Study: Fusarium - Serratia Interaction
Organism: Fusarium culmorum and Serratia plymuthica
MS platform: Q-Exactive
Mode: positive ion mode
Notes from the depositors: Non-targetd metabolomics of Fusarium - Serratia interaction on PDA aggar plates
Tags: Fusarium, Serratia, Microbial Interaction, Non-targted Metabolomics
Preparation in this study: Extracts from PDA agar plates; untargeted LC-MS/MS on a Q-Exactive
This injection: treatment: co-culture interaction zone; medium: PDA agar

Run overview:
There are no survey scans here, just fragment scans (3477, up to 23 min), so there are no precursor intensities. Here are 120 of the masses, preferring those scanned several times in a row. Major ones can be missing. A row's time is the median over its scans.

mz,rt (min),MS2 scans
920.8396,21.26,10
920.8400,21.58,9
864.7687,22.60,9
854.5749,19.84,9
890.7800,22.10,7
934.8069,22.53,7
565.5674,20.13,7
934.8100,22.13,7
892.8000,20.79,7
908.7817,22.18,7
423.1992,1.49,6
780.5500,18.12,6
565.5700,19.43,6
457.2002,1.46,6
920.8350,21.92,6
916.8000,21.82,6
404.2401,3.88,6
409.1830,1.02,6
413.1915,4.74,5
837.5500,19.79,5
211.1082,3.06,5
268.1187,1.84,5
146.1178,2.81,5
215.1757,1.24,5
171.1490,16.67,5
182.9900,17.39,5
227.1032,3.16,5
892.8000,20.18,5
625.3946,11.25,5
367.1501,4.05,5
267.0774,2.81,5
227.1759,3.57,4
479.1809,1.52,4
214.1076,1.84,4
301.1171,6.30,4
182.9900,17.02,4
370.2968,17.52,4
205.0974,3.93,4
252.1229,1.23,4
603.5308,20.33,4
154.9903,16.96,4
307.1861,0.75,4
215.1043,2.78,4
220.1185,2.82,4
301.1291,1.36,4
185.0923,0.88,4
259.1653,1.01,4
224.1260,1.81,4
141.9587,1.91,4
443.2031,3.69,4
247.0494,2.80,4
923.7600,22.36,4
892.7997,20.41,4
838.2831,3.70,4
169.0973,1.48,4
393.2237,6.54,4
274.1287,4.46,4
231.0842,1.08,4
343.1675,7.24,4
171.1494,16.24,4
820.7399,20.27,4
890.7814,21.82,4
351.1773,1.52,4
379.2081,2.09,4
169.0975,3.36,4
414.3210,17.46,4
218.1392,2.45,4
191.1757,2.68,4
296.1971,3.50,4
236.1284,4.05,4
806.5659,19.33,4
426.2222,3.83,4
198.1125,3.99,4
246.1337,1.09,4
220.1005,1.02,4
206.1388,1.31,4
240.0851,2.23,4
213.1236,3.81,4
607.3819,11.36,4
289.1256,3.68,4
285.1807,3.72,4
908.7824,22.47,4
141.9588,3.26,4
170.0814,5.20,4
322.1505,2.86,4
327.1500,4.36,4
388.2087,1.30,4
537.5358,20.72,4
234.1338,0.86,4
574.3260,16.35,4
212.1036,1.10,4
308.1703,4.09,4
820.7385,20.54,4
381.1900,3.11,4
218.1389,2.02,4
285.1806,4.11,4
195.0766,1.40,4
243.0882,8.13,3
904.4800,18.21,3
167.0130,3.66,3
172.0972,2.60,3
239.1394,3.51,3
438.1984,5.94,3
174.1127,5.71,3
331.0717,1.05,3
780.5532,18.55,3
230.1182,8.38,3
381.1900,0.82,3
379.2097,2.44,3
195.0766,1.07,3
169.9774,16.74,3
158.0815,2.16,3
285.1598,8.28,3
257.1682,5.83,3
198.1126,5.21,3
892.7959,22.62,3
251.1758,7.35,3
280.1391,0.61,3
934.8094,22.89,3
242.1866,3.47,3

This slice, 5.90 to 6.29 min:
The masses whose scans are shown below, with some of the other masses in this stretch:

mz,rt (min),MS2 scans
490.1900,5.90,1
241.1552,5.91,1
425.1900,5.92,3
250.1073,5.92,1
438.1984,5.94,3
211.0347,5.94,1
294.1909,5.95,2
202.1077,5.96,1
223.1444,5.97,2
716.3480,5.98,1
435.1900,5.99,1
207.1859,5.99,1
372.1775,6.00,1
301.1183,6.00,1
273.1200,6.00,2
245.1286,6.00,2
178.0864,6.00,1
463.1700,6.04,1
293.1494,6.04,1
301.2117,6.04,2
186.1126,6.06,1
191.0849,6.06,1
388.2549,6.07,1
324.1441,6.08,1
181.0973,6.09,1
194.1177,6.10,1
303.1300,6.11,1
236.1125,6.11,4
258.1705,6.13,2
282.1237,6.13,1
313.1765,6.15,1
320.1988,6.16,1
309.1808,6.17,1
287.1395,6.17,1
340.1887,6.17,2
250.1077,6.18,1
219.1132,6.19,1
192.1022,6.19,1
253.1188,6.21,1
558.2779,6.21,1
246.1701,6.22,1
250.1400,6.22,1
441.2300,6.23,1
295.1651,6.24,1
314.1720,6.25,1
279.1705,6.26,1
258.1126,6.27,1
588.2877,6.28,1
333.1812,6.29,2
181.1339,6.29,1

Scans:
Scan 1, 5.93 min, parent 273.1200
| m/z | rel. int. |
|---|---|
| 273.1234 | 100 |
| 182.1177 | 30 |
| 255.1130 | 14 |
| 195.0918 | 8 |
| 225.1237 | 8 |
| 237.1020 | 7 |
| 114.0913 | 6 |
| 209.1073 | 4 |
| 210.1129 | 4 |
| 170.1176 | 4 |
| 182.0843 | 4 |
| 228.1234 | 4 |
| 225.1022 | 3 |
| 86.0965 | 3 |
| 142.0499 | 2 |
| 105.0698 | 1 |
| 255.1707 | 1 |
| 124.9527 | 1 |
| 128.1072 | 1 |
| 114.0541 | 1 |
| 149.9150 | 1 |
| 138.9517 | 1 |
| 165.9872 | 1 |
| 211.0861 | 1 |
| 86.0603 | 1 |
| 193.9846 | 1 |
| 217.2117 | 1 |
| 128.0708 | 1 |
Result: Small ions: 142.0499 C6H8NO3+, 86.0965 C5H12N+.

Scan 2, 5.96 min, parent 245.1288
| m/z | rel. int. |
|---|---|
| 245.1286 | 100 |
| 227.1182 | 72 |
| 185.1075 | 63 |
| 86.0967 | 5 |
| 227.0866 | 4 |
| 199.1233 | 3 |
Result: C14H17N2O2+; most likely C14H16N2O2 as [M+H]+. No structure assigned. Confidence 0.99.
Peak assignments: 245.1286 = C14H17N2O2+ precursor; 227.1182 = C14H15N2O+; 199.1233 = C13H15N2+; 185.1075 = C12H13N2+; 86.0967 = C5H12N+
Candidates for C14H16N2O2 [M+H]+, with the chance of each: 5% 3-[2-(2-phenylethyl)-1H-imidazol-5-yl]propanoic acid, O=C(O)CCc1cnc(CCc2ccccc2)[nH]1; 5% 3-(4-benzyl-5-methyl-1H-imidazol-2-yl)propanoic acid, Cc1[nH]c(CCC(=O)O)nc1Cc1ccccc1; 90% not listed

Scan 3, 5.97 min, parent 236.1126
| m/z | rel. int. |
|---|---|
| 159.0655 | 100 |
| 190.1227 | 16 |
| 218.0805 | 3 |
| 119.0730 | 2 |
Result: Likely triacetin, CC(=O)OCC(COC(C)=O)OC(C)=O (C9H14O6, [M+NH4]+). This scan alone may not settle the call. Confidence 0.83.
Peak assignments: 159.0655 = C7H11O4+
Candidates for C9H14O6 [M+NH4]+, with the chance of each: 83% triacetin, CC(=O)OCC(COC(C)=O)OC(C)=O; 17% not listed

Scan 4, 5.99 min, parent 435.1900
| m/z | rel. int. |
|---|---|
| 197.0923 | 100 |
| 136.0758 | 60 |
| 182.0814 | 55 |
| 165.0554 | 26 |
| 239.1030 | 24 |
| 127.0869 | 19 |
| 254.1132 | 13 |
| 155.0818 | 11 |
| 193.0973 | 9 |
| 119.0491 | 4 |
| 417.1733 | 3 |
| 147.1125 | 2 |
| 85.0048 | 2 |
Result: C20H27N4O7+; most likely C20H26N4O7 as [M+H]+. No structure assigned. Confidence 0.99.
Peak assignments: 254.1132 = C11H16N3O4+; 239.1030 = C11H15N2O4+; 197.0923 = C9H13N2O3+; 193.0973 = C10H13N2O2+; 182.0814 = C9H12NO3+; 165.0554 = C9H9O3+; 155.0818 = C7H11N2O2+; 136.0758 = C8H10NO+; 127.0869 = C6H11N2O+; 119.0491 = C8H7O+

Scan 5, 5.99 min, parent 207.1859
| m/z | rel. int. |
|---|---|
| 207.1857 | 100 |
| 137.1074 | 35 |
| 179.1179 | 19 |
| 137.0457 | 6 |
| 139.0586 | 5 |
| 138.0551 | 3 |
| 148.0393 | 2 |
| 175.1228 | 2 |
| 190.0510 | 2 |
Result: Best ion formula, uncertain: C13H23N2+. Confidence 0.75.
Peak assignments: 207.1857 = C13H23N2+ precursor; 137.1074 = C8H13N2+

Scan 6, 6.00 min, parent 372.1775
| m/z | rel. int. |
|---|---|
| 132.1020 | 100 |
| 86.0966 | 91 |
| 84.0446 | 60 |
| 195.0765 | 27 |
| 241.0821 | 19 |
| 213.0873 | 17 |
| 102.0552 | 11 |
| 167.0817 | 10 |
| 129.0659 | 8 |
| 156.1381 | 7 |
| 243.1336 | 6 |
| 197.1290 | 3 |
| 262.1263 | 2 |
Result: The ion is C16H26N3O7+. Confidence 1.00. Class: Carboxylic acids and derivatives.
Peak assignments: 243.1336 = C11H19N2O4+; 241.0821 = C10H13N2O5+; 213.0873 = C9H13N2O4+; 195.0765 = C9H11N2O3+; 167.0817 = C8H11N2O2+; 156.1381 = C9H18NO+; 132.1020 = C6H14NO2+; 129.0659 = C5H9N2O2+; 102.0552 = C4H8NO2+; 86.0966 = C5H12N+; 84.0446 = C4H6NO+
Candidates for C16H27N3O8 [M+H-H2O]+, with the chance of each: 10% Glu-Glu-Leu, CC(C)CC(NC(=O)C(CCC(=O)O)NC(=O)C(N)CCC(=O)O)C(=O)O; 4% Glu-Glu-Ile, CCC(C)C(NC(=O)C(CCC(=O)O)NC(=O)C(N)CCC(=O)O)C(=O)O; 86% not listed

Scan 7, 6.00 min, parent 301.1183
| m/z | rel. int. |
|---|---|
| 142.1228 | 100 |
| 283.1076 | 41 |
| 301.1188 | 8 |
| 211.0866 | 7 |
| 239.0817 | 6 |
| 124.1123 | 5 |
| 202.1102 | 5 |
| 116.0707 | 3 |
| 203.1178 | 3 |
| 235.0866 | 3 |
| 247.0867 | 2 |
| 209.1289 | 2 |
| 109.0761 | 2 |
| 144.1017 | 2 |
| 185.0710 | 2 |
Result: The ion is C16H17N2O4+.

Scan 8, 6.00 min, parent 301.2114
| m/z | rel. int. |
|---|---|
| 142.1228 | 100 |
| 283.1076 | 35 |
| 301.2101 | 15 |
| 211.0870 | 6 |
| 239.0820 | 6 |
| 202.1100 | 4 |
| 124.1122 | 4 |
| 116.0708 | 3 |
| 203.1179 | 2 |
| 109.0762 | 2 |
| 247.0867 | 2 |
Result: C15H29N2O4+; most likely C15H28N2O4 as [M+H]+. No structure assigned. Confidence 0.79. Class: Carboxylic acids and derivatives.
Peak assignments: 301.2101 = C15H29N2O4+ precursor; 142.1228 = C8H16NO+

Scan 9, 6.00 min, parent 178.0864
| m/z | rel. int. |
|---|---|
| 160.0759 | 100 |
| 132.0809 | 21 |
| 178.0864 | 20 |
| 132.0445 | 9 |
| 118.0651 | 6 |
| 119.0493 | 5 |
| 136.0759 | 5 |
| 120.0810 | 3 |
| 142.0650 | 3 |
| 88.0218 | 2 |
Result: C10H12NO2+; most likely C10H11NO2 as [M+H]+. No structure assigned. Confidence 0.90.
Peak assignments: 178.0864 = C10H12NO2+ precursor; 160.0759 = C10H10NO+; 136.0759 = C8H10NO+; 132.0809 = C9H10N+; 132.0445 = C8H6NO+; 119.0493 = C8H7O+; 118.0651 = C8H8N+
Candidates for C10H11NO2 [M+H]+, with the chance of each: 9% 3-(2-hydroxyethyl)-1,3-dihydroindol-2-one, O=C1Nc2ccccc2C1CCO; 8% 3-hydroxy-1,3,4,5-tetrahydro-1-benzazepin-2-one, O=C1Nc2ccccc2CCC1O; 4% 3a-Hydroxyfuroindoline, OC12CCOC1Nc1ccccc12; 3% CC1c2ccccc2NC(=O)C1O (in silico); 76% not listed

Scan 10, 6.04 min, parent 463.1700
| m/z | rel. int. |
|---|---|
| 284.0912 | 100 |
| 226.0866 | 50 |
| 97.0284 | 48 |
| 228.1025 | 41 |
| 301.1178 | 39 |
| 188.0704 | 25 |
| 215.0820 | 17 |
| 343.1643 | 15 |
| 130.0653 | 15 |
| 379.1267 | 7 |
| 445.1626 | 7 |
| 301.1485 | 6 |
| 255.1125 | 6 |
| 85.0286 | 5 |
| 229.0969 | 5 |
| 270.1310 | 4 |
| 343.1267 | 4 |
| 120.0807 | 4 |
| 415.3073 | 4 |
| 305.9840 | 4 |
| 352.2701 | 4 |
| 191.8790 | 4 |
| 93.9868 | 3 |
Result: Neutral losses: C6H10O5 to 301.1178. Small ions: 130.0653 C9H8N+, 85.0286 C4H5O2+. Candidate ion formulas, none certain: C22H27N2O9+ 0.25.

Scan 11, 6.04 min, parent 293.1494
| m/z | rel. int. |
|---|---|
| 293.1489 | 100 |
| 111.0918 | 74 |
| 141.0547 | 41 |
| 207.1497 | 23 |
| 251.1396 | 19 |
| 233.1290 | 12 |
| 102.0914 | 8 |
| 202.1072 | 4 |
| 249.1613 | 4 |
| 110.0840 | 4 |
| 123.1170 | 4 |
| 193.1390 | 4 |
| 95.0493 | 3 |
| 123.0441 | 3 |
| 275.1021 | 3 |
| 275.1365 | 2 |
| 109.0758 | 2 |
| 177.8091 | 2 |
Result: Best ion formula, uncertain: C15H21N2O4+. This spectrum alone may not be enough to confirm it. Confidence 0.55.
Peak assignments: 293.1489 = C15H21N2O4+ precursor; 251.1396 = C13H19N2O3+; 249.1613 = C14H21N2O2+; 233.1290 = C13H17N2O2+; 207.1497 = C12H19N2O+; 202.1072 = C9H16NO4+; 141.0547 = C7H9O3+; 123.1170 = C9H15+; 123.0441 = C7H7O2+; 111.0918 = C6H11N2+; 102.0914 = C5H12NO+; 95.0493 = C6H7O+

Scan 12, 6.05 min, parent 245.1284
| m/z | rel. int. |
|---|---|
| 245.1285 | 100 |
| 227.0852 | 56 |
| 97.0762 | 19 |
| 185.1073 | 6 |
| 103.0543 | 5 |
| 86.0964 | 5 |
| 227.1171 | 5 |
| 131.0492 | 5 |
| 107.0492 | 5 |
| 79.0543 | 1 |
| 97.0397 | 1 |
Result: Best ion formula, uncertain: C14H17N2O2+.

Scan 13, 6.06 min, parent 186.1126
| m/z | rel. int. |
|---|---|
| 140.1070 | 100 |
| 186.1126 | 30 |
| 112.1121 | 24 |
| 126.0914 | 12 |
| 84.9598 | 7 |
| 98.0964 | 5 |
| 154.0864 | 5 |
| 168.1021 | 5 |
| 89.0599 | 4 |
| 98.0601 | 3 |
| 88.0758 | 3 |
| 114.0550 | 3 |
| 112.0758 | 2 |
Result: The ion is C9H16NO3+. Confidence 1.00.
Peak assignments: 186.1126 = C9H16NO3+ precursor; 168.1021 = C9H14NO2+; 154.0864 = C8H12NO2+; 140.1070 = C8H14NO+; 126.0914 = C7H12NO+; 112.1121 = C7H14N+; 98.0964 = C6H12N+

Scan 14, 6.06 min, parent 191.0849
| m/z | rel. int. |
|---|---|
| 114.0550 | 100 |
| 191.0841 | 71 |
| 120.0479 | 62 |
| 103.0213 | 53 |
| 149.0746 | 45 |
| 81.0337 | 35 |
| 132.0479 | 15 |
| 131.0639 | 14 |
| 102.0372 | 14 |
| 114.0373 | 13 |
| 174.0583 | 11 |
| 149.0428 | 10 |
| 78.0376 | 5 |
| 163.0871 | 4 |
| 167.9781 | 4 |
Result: The ion is C7H15N2O2S+. Confidence 1.00. Class: Carboxylic acids and derivatives.
Peak assignments: 191.0841 = C7H15N2O2S+ precursor; 174.0583 = C7H12NO2S+; 149.0746 = C5H13N2OS+; 132.0479 = C5H10NOS+; 131.0639 = C5H11N2S+; 120.0479 = C4H10NOS+; 114.0550 = C5H8NO2+; 114.0373 = C5H8NS+; 103.0213 = C4H7OS+; 102.0372 = C4H8NS+; 81.0337 = C5H5O+; 78.0376 = C2H8NS+

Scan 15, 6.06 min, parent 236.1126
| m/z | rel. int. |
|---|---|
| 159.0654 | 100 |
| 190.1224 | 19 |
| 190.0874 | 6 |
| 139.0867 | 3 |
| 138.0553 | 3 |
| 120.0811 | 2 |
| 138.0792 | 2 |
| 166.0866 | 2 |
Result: Likely triacetin, CC(=O)OCC(COC(C)=O)OC(C)=O (C9H14O6, [M+NH4]+). This scan alone may not settle the call. Confidence 0.79.
Peak assignments: 159.0654 = C7H11O4+
Candidates for C9H14O6 [M+NH4]+, with the chance of each: 79% triacetin, CC(=O)OCC(COC(C)=O)OC(C)=O; 21% not listed

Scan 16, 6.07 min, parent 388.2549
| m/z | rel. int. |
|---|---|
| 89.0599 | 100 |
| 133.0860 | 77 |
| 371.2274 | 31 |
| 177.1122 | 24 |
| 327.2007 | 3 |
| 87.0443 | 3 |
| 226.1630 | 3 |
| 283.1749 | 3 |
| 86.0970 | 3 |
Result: C16H34O9, seen as [M+NH4]+; assigned to Octaethylene glycol, OCCOCCOCCOCCOCCOCCOCCOCCO. Confidence 0.91. Class: Organooxygen compounds.
Peak assignments: 371.2274 = C16H35O9+; 177.1122 = C8H17O4+; 133.0860 = C6H13O3+; 89.0599 = C4H9O2+
Candidates for C16H34O9 [M+NH4]+, with the chance of each: 91% Octaethylene glycol, OCCOCCOCCOCCOCCOCCOCCOCCO; 9% not listed

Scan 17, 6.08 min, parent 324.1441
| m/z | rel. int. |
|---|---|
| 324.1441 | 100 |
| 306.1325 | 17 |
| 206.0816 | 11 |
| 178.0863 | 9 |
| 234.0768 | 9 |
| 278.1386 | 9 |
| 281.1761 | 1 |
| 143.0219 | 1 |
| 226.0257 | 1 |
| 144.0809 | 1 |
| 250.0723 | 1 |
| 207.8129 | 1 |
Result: The ion is C16H22NO6+. Confidence 0.91.
Peak assignments: 324.1441 = C16H22NO6+ precursor; 306.1325 = C16H20NO5+; 278.1386 = C15H20NO4+; 250.0723 = C12H12NO5+; 234.0768 = C12H12NO4+; 206.0816 = C11H12NO3+; 178.0863 = C10H12NO2+; 144.0809 = C10H10N+

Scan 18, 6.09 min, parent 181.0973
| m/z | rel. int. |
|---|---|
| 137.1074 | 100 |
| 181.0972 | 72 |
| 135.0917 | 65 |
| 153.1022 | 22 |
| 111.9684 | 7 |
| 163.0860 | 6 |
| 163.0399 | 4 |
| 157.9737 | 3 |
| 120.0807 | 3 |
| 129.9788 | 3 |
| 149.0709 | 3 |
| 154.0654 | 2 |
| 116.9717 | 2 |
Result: The ion is C9H13N2O2+. Confidence 1.00.
Peak assignments: 181.0972 = C9H13N2O2+ precursor; 163.0860 = C9H11N2O+; 153.1022 = C8H13N2O+; 137.1074 = C8H13N2+; 135.0917 = C8H11N2+

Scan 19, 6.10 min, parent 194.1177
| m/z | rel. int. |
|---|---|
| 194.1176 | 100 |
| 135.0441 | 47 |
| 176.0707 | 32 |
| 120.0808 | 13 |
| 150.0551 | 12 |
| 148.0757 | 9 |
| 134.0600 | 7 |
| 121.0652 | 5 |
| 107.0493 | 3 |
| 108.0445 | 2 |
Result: The ion is C11H16NO2+. Confidence 1.00.
Peak assignments: 194.1176 = C11H16NO2+ precursor; 150.0551 = C8H8NO2+; 148.0757 = C9H10NO+; 135.0441 = C8H7O2+; 134.0600 = C8H8NO+; 121.0652 = C8H9O+; 120.0808 = C8H10N+; 107.0493 = C7H7O+
Candidates, with the chance of each: 14% isoproterenol, CC(C)NCC(O)c1ccc(O)c(O)c1 as [M+H-H2O]+; 6% 2-phenyl-2-(propan-2-ylamino)acetic acid, CC(C)NC(C(=O)O)c1ccccc1 as [M+H]+; 5% (4-carboxyphenyl)methyl-trimethylazanium, C[N+](C)(C)Cc1ccc(C(=O)O)cc1 as [M]+; 4% 2-phenyl-2-(propylamino)acetic acid, CCCNC(C(=O)O)c1ccccc1 as [M+H]+; 71% not listed

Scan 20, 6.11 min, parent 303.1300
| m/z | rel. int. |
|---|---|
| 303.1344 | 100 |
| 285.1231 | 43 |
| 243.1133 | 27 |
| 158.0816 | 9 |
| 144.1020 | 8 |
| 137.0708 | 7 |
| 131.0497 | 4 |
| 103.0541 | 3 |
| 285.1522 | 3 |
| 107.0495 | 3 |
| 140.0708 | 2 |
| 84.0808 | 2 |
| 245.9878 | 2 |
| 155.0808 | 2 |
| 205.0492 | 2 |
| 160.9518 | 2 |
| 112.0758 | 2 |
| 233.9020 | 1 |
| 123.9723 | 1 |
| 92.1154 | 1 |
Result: Small ions: 158.0816 C7H12NO3+, 107.0495 C7H7O+, 103.0541 C8H7+, 84.0808 C5H10N+.

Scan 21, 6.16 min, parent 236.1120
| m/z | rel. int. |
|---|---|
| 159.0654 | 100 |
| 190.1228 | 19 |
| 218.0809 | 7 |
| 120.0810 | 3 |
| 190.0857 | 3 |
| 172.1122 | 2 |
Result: Likely triacetin, CC(=O)OCC(COC(C)=O)OC(C)=O (C9H14O6, [M+NH4]+). This scan alone may not settle the call. Confidence 0.73.
Peak assignments: 159.0654 = C7H11O4+
Candidates for C9H14O6 [M+NH4]+, with the chance of each: 73% triacetin, CC(=O)OCC(COC(C)=O)OC(C)=O; 27% not listed

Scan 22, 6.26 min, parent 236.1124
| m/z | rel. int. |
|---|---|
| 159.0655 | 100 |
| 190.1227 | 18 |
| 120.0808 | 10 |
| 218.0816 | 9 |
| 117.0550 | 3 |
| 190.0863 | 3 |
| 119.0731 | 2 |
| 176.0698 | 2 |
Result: [M+NH4]+ of C9H14O6; best candidate, uncertain: triacetin, CC(=O)OCC(COC(C)=O)OC(C)=O. This scan alone may not settle the call. Confidence 0.70.
Peak assignments: 159.0655 = C7H11O4+
Candidates for C9H14O6 [M+NH4]+, with the chance of each: 70% triacetin, CC(=O)OCC(COC(C)=O)OC(C)=O; 30% not listed

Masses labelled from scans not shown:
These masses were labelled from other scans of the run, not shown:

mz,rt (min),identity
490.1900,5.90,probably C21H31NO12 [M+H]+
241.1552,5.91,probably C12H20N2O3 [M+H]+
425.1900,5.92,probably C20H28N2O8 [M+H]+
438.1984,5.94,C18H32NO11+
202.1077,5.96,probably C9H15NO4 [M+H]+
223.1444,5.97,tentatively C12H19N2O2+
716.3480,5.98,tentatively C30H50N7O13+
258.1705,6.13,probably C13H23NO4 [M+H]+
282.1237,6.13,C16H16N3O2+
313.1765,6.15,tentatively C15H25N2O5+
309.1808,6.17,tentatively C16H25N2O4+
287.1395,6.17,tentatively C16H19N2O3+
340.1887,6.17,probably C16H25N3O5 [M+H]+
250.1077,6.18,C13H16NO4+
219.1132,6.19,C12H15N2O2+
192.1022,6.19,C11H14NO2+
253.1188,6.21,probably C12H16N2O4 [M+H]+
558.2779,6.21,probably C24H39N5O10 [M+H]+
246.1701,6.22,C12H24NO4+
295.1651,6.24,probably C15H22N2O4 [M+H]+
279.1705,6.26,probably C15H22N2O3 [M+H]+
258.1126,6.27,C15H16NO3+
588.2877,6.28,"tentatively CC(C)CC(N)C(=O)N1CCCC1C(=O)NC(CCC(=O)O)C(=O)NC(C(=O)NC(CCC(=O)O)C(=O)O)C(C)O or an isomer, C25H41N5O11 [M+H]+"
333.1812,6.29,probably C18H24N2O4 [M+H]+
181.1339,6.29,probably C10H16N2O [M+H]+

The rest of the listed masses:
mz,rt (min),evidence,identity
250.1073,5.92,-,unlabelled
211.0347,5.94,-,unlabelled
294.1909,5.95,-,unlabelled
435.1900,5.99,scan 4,probably C20H26N4O7 [M+H]+
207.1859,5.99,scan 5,tentatively C13H23N2+
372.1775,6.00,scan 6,C16H26N3O7+
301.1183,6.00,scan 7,probably C16H17N2O4+
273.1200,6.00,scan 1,unlabelled
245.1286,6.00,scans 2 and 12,probably C14H16N2O2 [M+H]+
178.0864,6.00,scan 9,probably C10H11NO2 [M+H]+
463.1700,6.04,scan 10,unlabelled
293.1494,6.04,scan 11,tentatively C15H21N2O4+
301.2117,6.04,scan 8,probably C15H28N2O4 [M+H]+
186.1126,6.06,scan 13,C9H16NO3+
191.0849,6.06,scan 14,C7H15N2O2S+
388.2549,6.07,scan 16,"Octaethylene glycol, C16H34O9 [M+NH4]+, usually a lab contaminant"
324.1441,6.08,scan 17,C16H22NO6+
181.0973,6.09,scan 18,C9H13N2O2+
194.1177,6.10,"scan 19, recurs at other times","C11H16NO2+ (perhaps background, or a peak's tail)"
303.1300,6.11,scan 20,unlabelled
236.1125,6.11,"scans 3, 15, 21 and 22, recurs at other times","likely triacetin, C9H14O6 [M+NH4]+ (perhaps background, or a peak's tail)"
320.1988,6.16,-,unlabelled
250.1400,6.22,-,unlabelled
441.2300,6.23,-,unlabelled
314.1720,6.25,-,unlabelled